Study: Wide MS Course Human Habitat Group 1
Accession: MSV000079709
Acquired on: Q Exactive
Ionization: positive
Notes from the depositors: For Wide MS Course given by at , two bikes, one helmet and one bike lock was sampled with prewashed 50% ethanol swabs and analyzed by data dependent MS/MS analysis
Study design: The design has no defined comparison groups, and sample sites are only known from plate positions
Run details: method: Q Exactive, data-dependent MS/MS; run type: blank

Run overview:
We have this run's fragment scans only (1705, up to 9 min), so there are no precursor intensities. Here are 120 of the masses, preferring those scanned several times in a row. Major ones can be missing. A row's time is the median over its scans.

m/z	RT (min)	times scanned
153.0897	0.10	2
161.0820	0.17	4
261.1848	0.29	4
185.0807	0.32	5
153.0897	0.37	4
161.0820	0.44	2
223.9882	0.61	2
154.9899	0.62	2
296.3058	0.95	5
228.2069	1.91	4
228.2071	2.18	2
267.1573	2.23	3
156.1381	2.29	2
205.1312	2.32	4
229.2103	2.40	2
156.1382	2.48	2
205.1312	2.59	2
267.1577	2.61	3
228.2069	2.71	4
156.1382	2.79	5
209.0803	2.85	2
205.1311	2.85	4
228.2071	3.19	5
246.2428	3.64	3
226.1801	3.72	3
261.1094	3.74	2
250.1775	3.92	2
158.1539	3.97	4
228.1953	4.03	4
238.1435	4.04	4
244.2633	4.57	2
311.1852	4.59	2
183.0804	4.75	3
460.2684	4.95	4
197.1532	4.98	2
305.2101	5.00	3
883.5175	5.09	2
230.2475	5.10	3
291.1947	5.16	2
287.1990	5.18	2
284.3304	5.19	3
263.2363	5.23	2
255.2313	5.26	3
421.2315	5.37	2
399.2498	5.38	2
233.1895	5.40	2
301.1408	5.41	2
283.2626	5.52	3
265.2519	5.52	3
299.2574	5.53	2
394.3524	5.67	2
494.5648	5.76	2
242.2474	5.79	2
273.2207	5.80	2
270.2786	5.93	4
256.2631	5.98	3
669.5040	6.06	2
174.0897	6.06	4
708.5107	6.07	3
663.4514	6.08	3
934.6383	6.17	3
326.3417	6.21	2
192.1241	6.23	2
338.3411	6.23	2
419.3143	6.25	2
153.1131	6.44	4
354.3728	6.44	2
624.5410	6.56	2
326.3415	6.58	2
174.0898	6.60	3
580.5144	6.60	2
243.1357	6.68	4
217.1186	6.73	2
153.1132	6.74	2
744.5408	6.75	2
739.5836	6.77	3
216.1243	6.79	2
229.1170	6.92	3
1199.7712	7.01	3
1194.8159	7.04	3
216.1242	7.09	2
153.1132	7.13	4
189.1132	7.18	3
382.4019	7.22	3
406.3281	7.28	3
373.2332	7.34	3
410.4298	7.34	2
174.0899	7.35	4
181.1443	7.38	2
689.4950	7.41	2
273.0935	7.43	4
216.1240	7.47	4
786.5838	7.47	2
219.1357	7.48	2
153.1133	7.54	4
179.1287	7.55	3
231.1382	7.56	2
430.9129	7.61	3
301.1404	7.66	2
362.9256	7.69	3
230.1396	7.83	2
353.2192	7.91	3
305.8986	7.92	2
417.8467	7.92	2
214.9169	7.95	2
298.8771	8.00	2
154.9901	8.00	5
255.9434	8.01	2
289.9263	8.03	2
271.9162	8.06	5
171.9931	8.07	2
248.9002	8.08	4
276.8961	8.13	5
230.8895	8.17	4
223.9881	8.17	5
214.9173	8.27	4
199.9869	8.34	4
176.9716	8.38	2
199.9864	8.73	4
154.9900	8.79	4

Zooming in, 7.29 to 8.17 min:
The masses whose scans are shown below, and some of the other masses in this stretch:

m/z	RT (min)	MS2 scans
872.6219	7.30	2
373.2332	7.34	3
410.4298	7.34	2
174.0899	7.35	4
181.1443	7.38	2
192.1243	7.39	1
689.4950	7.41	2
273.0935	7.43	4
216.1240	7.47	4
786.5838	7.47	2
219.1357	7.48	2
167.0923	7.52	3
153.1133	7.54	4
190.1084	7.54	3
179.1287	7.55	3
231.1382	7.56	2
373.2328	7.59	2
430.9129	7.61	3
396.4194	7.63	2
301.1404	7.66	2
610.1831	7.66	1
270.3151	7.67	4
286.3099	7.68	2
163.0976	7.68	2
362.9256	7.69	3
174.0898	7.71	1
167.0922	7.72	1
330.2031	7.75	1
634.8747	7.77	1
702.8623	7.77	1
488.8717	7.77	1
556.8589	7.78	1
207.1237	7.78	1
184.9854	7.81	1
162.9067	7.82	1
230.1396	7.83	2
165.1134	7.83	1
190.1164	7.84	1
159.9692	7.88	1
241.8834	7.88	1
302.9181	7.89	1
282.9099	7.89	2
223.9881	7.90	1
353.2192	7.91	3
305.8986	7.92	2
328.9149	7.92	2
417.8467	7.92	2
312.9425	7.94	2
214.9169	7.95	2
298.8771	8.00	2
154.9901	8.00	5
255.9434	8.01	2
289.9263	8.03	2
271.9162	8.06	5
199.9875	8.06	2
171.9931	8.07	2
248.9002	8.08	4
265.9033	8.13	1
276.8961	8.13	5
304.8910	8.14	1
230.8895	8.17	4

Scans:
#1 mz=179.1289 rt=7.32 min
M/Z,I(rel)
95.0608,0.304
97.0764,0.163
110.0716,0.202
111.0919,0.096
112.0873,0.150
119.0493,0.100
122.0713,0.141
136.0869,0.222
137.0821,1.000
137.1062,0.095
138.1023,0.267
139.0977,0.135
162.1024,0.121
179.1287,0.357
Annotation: The ion is C9H15N4+. (p = 0.99).
Assigned peaks:
  179.1287 precursor
  162.1024 C9H12N3+ (loss of NH3)
  139.0977 C6H11N4+ (loss of C3H4)
  138.1023 C7H12N3+ (loss of C2H3N)
  137.0821 C6H9N4+ (loss of C3H6)
  136.0869 C7H10N3+ (loss of C2H5N)
  122.0713 C6H8N3+ (loss of C3H7N)
  112.0873 C5H10N3+ (loss of C4H5N)
  111.0919 C6H11N2+ (loss of C3H4N2)
  110.0716 C5H8N3+ (loss of C4H7N)
  97.0764 C5H9N2+ (loss of C4H6N2)
  95.0608 C5H7N2+ (loss of C4H8N2)

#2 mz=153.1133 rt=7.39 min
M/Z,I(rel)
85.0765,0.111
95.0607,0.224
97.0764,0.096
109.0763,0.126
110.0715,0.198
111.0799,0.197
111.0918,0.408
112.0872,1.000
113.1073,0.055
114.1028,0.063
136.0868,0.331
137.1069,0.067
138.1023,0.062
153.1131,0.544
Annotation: The ion is C7H13N4+. (p = 1.00).
Assigned peaks:
  153.1131 precursor
  136.0868 C7H10N3+ (loss of NH3)
  114.1028 C5H12N3+ (loss of C2HN)
  113.1073 C6H13N2+ (loss of CN2)
  112.0872 C5H10N3+ (loss of C2H3N)
  111.0918 C6H11N2+ (loss of CH2N2)
  110.0715 C5H8N3+ (loss of C2H5N)
  109.0763 C6H9N2+ (loss of CH4N2)
  97.0764 C5H9N2+ (loss of C2H4N2)
  95.0607 C5H7N2+ (loss of C2H6N2)
  85.0765 C4H9N2+ (loss of C3H4N2)

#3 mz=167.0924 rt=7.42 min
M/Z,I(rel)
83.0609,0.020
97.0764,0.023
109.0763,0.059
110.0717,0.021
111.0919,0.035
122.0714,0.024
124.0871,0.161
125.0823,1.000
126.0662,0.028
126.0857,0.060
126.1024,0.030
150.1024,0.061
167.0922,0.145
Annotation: C7H11N4O+; most likely C7H10N4O as [M+H]+. No structure assigned. (p = 0.95). Likely class: Organonitrogen compounds.
Assigned peaks:
  167.0922 precursor
  125.0823 C5H9N4+ (loss of C2H2O)
  124.0871 C6H10N3+ (loss of HNCO)
  109.0763 C6H9N2+ (loss of CH2N2O)
Possible structures for C7H10N4O [M+H]+ (probability):
  CC(=O)Nc1nc(C)nc(C)n1 (in silico), p=6%
  CC(=O)Nc1nnc(C)c(C)n1 (in silico), p=5%
  N-[6-(methylamino)pyrimidin-4-yl]acetamide, CNc1cc(NC(C)=O)ncn1, p=4%
  other, p=85%

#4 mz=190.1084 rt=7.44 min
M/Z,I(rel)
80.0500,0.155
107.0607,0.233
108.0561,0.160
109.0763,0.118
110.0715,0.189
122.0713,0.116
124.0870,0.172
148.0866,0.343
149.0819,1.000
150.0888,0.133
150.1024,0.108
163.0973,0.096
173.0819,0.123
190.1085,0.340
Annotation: The ion is C9H12N5+. (p = 0.97).
Assigned peaks:
  190.1085 precursor
  173.0819 C9H9N4+ (loss of NH3)
  163.0973 C8H11N4+ (loss of HCN)
  150.1024 C8H12N3+ (loss of CN2)
  149.0819 C7H9N4+ (loss of C2H3N)
  148.0866 C8H10N3+ (loss of CH2N2)
  124.0870 C6H10N3+ (loss of C3H2N2)
  122.0713 C6H8N3+ (loss of C3H4N2)
  110.0715 C5H8N3+ (loss of C4H4N2)
  109.0763 C6H9N2+ (loss of C3H3N3)
  108.0561 C5H6N3+ (loss of C4H6N2)
  107.0607 C6H7N2+ (loss of C3H5N3)
  80.0500 C5H6N+

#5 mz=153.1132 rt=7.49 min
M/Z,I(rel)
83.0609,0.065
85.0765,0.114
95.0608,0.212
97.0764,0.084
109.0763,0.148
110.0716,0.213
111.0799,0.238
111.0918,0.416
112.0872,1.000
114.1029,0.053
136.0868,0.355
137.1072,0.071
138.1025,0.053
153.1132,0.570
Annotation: The ion is C7H13N4+. (p = 1.00).
Assigned peaks:
  153.1132 precursor
  136.0868 C7H10N3+ (loss of NH3)
  114.1029 C5H12N3+ (loss of C2HN)
  112.0872 C5H10N3+ (loss of C2H3N)
  111.0918 C6H11N2+ (loss of CH2N2)
  110.0716 C5H8N3+ (loss of C2H5N)
  109.0763 C6H9N2+ (loss of CH4N2)
  97.0764 C5H9N2+ (loss of C2H4N2)
  95.0608 C5H7N2+ (loss of C2H6N2)
  85.0765 C4H9N2+ (loss of C3H4N2)
  83.0609 C4H7N2+ (loss of C3H6N2)

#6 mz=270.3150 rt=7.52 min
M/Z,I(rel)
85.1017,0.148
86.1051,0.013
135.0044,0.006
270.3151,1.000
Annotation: The ion is C18H40N+. (p = 1.00). Likely class: Organonitrogen compounds.
Assigned peaks:
  270.3151 precursor
  85.1017 C6H13+

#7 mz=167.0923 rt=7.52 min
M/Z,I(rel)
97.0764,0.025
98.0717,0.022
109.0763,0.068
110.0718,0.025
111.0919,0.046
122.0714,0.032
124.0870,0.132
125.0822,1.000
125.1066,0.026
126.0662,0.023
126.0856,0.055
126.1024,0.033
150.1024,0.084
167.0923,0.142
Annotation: C7H11N4O+; most likely C7H10N4O as [M+H]+. No structure assigned. (p = 0.95).
Assigned peaks:
  167.0923 precursor
  125.0822 C5H9N4+ (loss of C2H2O)
  124.0870 C6H10N3+ (loss of HNCO)
  111.0919 C6H11N2+ (loss of CN2O)
  109.0763 C6H9N2+ (loss of CH2N2O)
Possible structures for C7H10N4O [M+H]+ (probability):
  CC(=O)Nc1nc(C)nc(C)n1 (in silico), p=6%
  CC(=O)Nc1nnc(C)c(C)n1 (in silico), p=5%
  N-[6-(methylamino)pyrimidin-4-yl]acetamide, CNc1cc(NC(C)=O)ncn1, p=4%
  other, p=85%

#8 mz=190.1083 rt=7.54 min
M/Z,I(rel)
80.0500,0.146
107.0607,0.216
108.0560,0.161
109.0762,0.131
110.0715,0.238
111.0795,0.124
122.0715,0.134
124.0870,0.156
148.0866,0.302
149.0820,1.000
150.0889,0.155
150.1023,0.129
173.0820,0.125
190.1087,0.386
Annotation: The ion is C9H12N5+. (p = 0.97).
Assigned peaks:
  190.1087 precursor
  173.0820 C9H9N4+ (loss of NH3)
  150.1023 C8H12N3+ (loss of CN2)
  149.0820 C7H9N4+ (loss of C2H3N)
  148.0866 C8H10N3+ (loss of CH2N2)
  124.0870 C6H10N3+ (loss of C3H2N2)
  122.0715 C6H8N3+ (loss of C3H4N2)
  110.0715 C5H8N3+ (loss of C4H4N2)
  109.0762 C6H9N2+ (loss of C3H3N3)
  108.0560 C5H6N3+ (loss of C4H6N2)
  107.0607 C6H7N2+ (loss of C3H5N3)
  80.0500 C5H6N+

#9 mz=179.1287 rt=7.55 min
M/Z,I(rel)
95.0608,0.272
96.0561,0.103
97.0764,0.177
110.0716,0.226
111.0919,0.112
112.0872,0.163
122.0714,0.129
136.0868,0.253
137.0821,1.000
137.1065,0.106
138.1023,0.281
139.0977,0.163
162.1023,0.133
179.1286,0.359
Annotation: The ion is C9H15N4+. (p = 0.99).
Assigned peaks:
  179.1286 precursor
  162.1023 C9H12N3+ (loss of NH3)
  139.0977 C6H11N4+ (loss of C3H4)
  138.1023 C7H12N3+ (loss of C2H3N)
  137.0821 C6H9N4+ (loss of C3H6)
  136.0868 C7H10N3+ (loss of C2H5N)
  122.0714 C6H8N3+ (loss of C3H7N)
  112.0872 C5H10N3+ (loss of C4H5N)
  111.0919 C6H11N2+ (loss of C3H4N2)
  110.0716 C5H8N3+ (loss of C4H7N)
  97.0764 C5H9N2+ (loss of C4H6N2)
  96.0561 C4H6N3+ (loss of C5H9N)
  95.0608 C5H7N2+ (loss of C4H8N2)

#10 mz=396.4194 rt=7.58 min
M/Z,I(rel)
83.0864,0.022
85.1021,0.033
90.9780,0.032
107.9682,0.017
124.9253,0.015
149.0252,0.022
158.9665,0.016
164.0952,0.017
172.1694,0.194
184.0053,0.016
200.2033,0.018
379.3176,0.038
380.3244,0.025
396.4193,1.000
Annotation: [M+H]+ of C26H53NO; a weak lead is N-hexadecyldecanamide, CCCCCCCCCCCCCCCCNC(=O)CCCCCCCCC or something close to it. (p = 0.51).
Assigned peaks:
  396.4193 precursor
  172.1694 C10H22NO+
  85.1021 C6H13+
  83.0864 C6H11+
Possible structures for C26H53NO [M+H]+ (probability):
  N-hexadecyldecanamide, CCCCCCCCCCCCCCCCNC(=O)CCCCCCCCC, p=21%
  N,N-dimethyltetracosanamide, CCCCCCCCCCCCCCCCCCCCCCCC(=O)N(C)C, p=5%
  amylamine-C21:0, CCCCCCCCCCCCCCCCCCCCC(=O)NCCCCC, p=3%
  other, p=71%

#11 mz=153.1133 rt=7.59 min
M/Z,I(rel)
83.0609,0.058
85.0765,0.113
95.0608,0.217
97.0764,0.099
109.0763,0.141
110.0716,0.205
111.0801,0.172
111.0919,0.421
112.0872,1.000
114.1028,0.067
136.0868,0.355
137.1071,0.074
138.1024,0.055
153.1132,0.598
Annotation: The ion is C7H13N4+. (p = 1.00).
Assigned peaks:
  153.1132 precursor
  136.0868 C7H10N3+ (loss of NH3)
  114.1028 C5H12N3+ (loss of C2HN)
  112.0872 C5H10N3+ (loss of C2H3N)
  111.0919 C6H11N2+ (loss of CH2N2)
  110.0716 C5H8N3+ (loss of C2H5N)
  109.0763 C6H9N2+ (loss of CH4N2)
  97.0764 C5H9N2+ (loss of C2H4N2)
  95.0608 C5H7N2+ (loss of C2H6N2)
  85.0765 C4H9N2+ (loss of C3H4N2)
  83.0609 C4H7N2+ (loss of C3H6N2)

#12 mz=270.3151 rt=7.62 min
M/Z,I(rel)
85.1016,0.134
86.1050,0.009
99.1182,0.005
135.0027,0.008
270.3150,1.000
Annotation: The ion is C18H40N+. (p = 1.00). Likely class: Organonitrogen compounds.
Assigned peaks:
  270.3150 precursor
  85.1016 C6H13+

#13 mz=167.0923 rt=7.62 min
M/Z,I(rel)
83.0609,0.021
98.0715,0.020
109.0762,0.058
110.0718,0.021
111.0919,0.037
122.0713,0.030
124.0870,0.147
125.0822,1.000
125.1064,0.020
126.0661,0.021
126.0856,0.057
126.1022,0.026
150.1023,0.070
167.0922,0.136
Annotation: C7H11N4O+; most likely C7H10N4O as [M+H]+. No structure assigned. (p = 0.95). Likely class: Organonitrogen compounds.
Assigned peaks:
  167.0922 precursor
  125.0822 C5H9N4+ (loss of C2H2O)
  124.0870 C6H10N3+ (loss of HNCO)
  109.0762 C6H9N2+ (loss of CH2N2O)
Possible structures for C7H10N4O [M+H]+ (probability):
  CC(=O)Nc1nc(C)nc(C)n1 (in silico), p=6%
  CC(=O)Nc1nnc(C)c(C)n1 (in silico), p=5%
  N-[6-(methylamino)pyrimidin-4-yl]acetamide, CNc1cc(NC(C)=O)ncn1, p=4%
  other, p=85%

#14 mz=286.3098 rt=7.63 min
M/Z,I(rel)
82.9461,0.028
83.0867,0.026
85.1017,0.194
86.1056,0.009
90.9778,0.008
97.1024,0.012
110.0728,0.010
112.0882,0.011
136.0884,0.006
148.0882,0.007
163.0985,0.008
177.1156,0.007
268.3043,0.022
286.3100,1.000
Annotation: The ion is C18H40NO+. (p = 0.99).
Assigned peaks:
  286.3100 precursor
  85.1017 C6H13+

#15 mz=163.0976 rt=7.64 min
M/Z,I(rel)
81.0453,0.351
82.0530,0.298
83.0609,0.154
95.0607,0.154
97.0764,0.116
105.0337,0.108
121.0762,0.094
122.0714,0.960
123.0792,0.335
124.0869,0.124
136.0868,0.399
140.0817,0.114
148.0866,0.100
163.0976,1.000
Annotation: The ion is C8H11N4+. (p = 1.00).
Assigned peaks:
  163.0976 precursor
  136.0868 C7H10N3+ (loss of HCN)
  124.0869 C6H10N3+ (loss of C2HN)
  123.0792 C6H9N3+•
  122.0714 C6H8N3+ (loss of C2H3N)
  121.0762 C7H9N2+ (loss of CH2N2)
  97.0764 C5H9N2+ (loss of C3H2N2)
  95.0607 C5H7N2+ (loss of C3H4N2)
  83.0609 C4H7N2+ (loss of C4H4N2)
  81.0453 C4H5N2+ (loss of C4H6N2)

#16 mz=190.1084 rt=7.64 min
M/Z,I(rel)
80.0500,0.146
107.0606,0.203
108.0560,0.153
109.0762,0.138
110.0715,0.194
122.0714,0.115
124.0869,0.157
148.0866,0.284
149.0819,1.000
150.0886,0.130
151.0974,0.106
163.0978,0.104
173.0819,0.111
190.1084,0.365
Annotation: The ion is C9H12N5+. (p = 0.97).
Assigned peaks:
  190.1084 precursor
  173.0819 C9H9N4+ (loss of NH3)
  163.0978 C8H11N4+ (loss of HCN)
  151.0974 C7H11N4+ (loss of C2HN)
  149.0819 C7H9N4+ (loss of C2H3N)
  148.0866 C8H10N3+ (loss of CH2N2)
  124.0869 C6H10N3+ (loss of C3H2N2)
  122.0714 C6H8N3+ (loss of C3H4N2)
  110.0715 C5H8N3+ (loss of C4H4N2)
  109.0762 C6H9N2+ (loss of C3H3N3)
  108.0560 C5H6N3+ (loss of C4H6N2)
  107.0606 C6H7N2+ (loss of C3H5N3)
  80.0500 C5H6N+

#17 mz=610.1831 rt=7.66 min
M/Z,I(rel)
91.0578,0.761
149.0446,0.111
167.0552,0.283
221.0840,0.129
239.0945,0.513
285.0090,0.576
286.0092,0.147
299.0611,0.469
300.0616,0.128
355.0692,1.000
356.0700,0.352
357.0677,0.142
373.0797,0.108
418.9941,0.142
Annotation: Likely siloxane background ion. (p = 0.95)

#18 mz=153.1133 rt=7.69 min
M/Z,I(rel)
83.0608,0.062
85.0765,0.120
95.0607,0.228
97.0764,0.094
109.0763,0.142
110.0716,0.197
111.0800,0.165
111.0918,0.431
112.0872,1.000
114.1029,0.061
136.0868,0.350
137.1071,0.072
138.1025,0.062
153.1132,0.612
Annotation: The ion is C7H13N4+. (p = 1.00).
Assigned peaks:
  153.1132 precursor
  136.0868 C7H10N3+ (loss of NH3)
  114.1029 C5H12N3+ (loss of C2HN)
  112.0872 C5H10N3+ (loss of C2H3N)
  111.0918 C6H11N2+ (loss of CH2N2)
  110.0716 C5H8N3+ (loss of C2H5N)
  109.0763 C6H9N2+ (loss of CH4N2)
  97.0764 C5H9N2+ (loss of C2H4N2)
  95.0607 C5H7N2+ (loss of C2H6N2)
  85.0765 C4H9N2+ (loss of C3H4N2)
  83.0608 C4H7N2+ (loss of C3H6N2)

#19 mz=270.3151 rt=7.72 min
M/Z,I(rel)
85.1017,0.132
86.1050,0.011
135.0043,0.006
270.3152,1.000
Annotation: The ion is C18H40N+. (p = 1.00). Likely class: Organonitrogen compounds.
Assigned peaks:
  270.3152 precursor
  85.1017 C6H13+

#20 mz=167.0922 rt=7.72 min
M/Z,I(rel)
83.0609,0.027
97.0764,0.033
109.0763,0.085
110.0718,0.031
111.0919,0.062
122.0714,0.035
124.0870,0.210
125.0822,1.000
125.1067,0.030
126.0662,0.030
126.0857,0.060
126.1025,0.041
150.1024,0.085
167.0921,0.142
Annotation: C7H11N4O+; most likely C7H10N4O as [M+H]+. No structure assigned. (p = 0.94). Likely class: Organonitrogen compounds.
Assigned peaks:
  167.0921 precursor
  125.0822 C5H9N4+ (loss of C2H2O)
  124.0870 C6H10N3+ (loss of HNCO)
  111.0919 C6H11N2+ (loss of CN2O)
  109.0763 C6H9N2+ (loss of CH2N2O)
Possible structures for C7H10N4O [M+H]+ (probability):
  CC(=O)Nc1nc(C)nc(C)n1 (in silico), p=6%
  CC(=O)Nc1nnc(C)c(C)n1 (in silico), p=5%
  N-[6-(methylamino)pyrimidin-4-yl]acetamide, CNc1cc(NC(C)=O)ncn1, p=4%
  other, p=85%

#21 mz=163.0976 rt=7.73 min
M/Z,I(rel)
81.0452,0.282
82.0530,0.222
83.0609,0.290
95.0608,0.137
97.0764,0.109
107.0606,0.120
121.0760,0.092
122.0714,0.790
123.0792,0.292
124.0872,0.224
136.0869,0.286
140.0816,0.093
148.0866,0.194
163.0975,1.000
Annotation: The ion is C8H11N4+. (p = 1.00).
Assigned peaks:
  163.0975 precursor
  136.0869 C7H10N3+ (loss of HCN)
  124.0872 C6H10N3+ (loss of C2HN)
  123.0792 C6H9N3+•
  122.0714 C6H8N3+ (loss of C2H3N)
  121.0760 C7H9N2+ (loss of CH2N2)
  107.0606 C6H7N2+ (loss of C2H4N2)
  97.0764 C5H9N2+ (loss of C3H2N2)
  95.0608 C5H7N2+ (loss of C3H4N2)
  83.0609 C4H7N2+ (loss of C4H4N2)
  81.0452 C4H5N2+ (loss of C4H6N2)

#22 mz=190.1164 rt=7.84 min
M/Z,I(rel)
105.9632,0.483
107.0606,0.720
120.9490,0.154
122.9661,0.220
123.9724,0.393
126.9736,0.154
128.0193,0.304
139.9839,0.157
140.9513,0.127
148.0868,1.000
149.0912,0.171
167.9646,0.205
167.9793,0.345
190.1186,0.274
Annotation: The ion is C10H13N4+. What was isolated is the M+1 isotope of that ion.

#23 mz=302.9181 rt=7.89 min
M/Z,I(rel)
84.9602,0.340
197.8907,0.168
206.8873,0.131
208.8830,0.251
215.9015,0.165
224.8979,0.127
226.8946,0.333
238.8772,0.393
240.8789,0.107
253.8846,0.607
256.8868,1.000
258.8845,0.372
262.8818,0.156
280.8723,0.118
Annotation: Likely inorganic or metal-containing ion. (p = 0.80)

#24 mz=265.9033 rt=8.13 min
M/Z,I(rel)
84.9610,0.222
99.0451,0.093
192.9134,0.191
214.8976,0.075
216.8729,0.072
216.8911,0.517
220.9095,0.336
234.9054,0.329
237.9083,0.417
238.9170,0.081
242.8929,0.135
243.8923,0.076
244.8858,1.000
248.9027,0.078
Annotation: Likely inorganic or metal-containing ion. (p = 0.80)

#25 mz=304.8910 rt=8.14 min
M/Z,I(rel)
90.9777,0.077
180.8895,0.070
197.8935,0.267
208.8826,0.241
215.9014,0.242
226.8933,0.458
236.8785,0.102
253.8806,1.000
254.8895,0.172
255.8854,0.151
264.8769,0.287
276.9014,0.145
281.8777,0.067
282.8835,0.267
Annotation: Likely inorganic or metal-containing ion. (p = 0.80)

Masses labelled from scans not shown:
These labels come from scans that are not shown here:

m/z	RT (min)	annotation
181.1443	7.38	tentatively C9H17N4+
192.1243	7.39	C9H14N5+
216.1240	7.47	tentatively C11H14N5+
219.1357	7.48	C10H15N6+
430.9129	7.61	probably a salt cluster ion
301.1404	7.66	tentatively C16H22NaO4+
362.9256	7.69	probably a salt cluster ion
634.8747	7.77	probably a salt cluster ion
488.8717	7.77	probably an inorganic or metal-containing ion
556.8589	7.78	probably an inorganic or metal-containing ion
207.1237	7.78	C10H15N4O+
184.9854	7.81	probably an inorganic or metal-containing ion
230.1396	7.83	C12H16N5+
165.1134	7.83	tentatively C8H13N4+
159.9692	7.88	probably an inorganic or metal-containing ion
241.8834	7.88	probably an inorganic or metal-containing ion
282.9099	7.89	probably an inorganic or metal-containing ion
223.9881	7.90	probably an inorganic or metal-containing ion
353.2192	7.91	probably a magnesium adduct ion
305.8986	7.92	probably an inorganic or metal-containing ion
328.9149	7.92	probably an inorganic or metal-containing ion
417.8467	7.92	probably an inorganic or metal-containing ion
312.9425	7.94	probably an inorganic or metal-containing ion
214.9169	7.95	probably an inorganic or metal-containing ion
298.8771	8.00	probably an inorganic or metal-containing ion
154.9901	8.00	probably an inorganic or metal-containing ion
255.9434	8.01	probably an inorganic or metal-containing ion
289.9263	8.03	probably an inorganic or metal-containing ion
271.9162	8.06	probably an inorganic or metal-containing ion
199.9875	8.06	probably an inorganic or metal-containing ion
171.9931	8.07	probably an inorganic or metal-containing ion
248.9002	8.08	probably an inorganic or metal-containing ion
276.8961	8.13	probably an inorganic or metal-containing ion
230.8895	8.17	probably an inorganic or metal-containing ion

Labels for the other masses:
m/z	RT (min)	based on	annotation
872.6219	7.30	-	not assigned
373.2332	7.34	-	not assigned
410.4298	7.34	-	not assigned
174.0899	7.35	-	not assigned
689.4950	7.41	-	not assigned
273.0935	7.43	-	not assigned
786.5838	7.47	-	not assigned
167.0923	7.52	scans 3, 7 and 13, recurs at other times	probably C7H10N4O [M+H]+ (perhaps background, or a peak's tail)
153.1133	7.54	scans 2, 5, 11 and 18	C7H13N4+
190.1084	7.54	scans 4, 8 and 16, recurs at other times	C9H12N5+ (perhaps background, or a peak's tail)
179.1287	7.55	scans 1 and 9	C9H15N4+
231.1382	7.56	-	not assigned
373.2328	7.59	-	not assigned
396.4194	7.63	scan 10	tentatively N-hexadecyldecanamide or an isomer, C26H53NO [M+H]+
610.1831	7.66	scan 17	probably a siloxane background ion
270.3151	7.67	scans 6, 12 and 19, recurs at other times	C18H40N+ (perhaps background, or a peak's tail)
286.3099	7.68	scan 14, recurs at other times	C18H40NO+ (perhaps background, or a peak's tail)
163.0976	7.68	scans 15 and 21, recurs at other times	C8H11N4+ (perhaps background, or a peak's tail)
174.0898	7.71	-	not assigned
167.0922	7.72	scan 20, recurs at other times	probably C7H10N4O [M+H]+ (perhaps background, or a peak's tail)
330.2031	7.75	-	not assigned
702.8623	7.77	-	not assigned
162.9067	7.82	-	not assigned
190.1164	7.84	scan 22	perhaps an isotope peak of C10H13N4+
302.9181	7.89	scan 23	probably an inorganic or metal-containing ion
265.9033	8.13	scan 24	probably an inorganic or metal-containing ion
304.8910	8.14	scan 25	probably an inorganic or metal-containing ion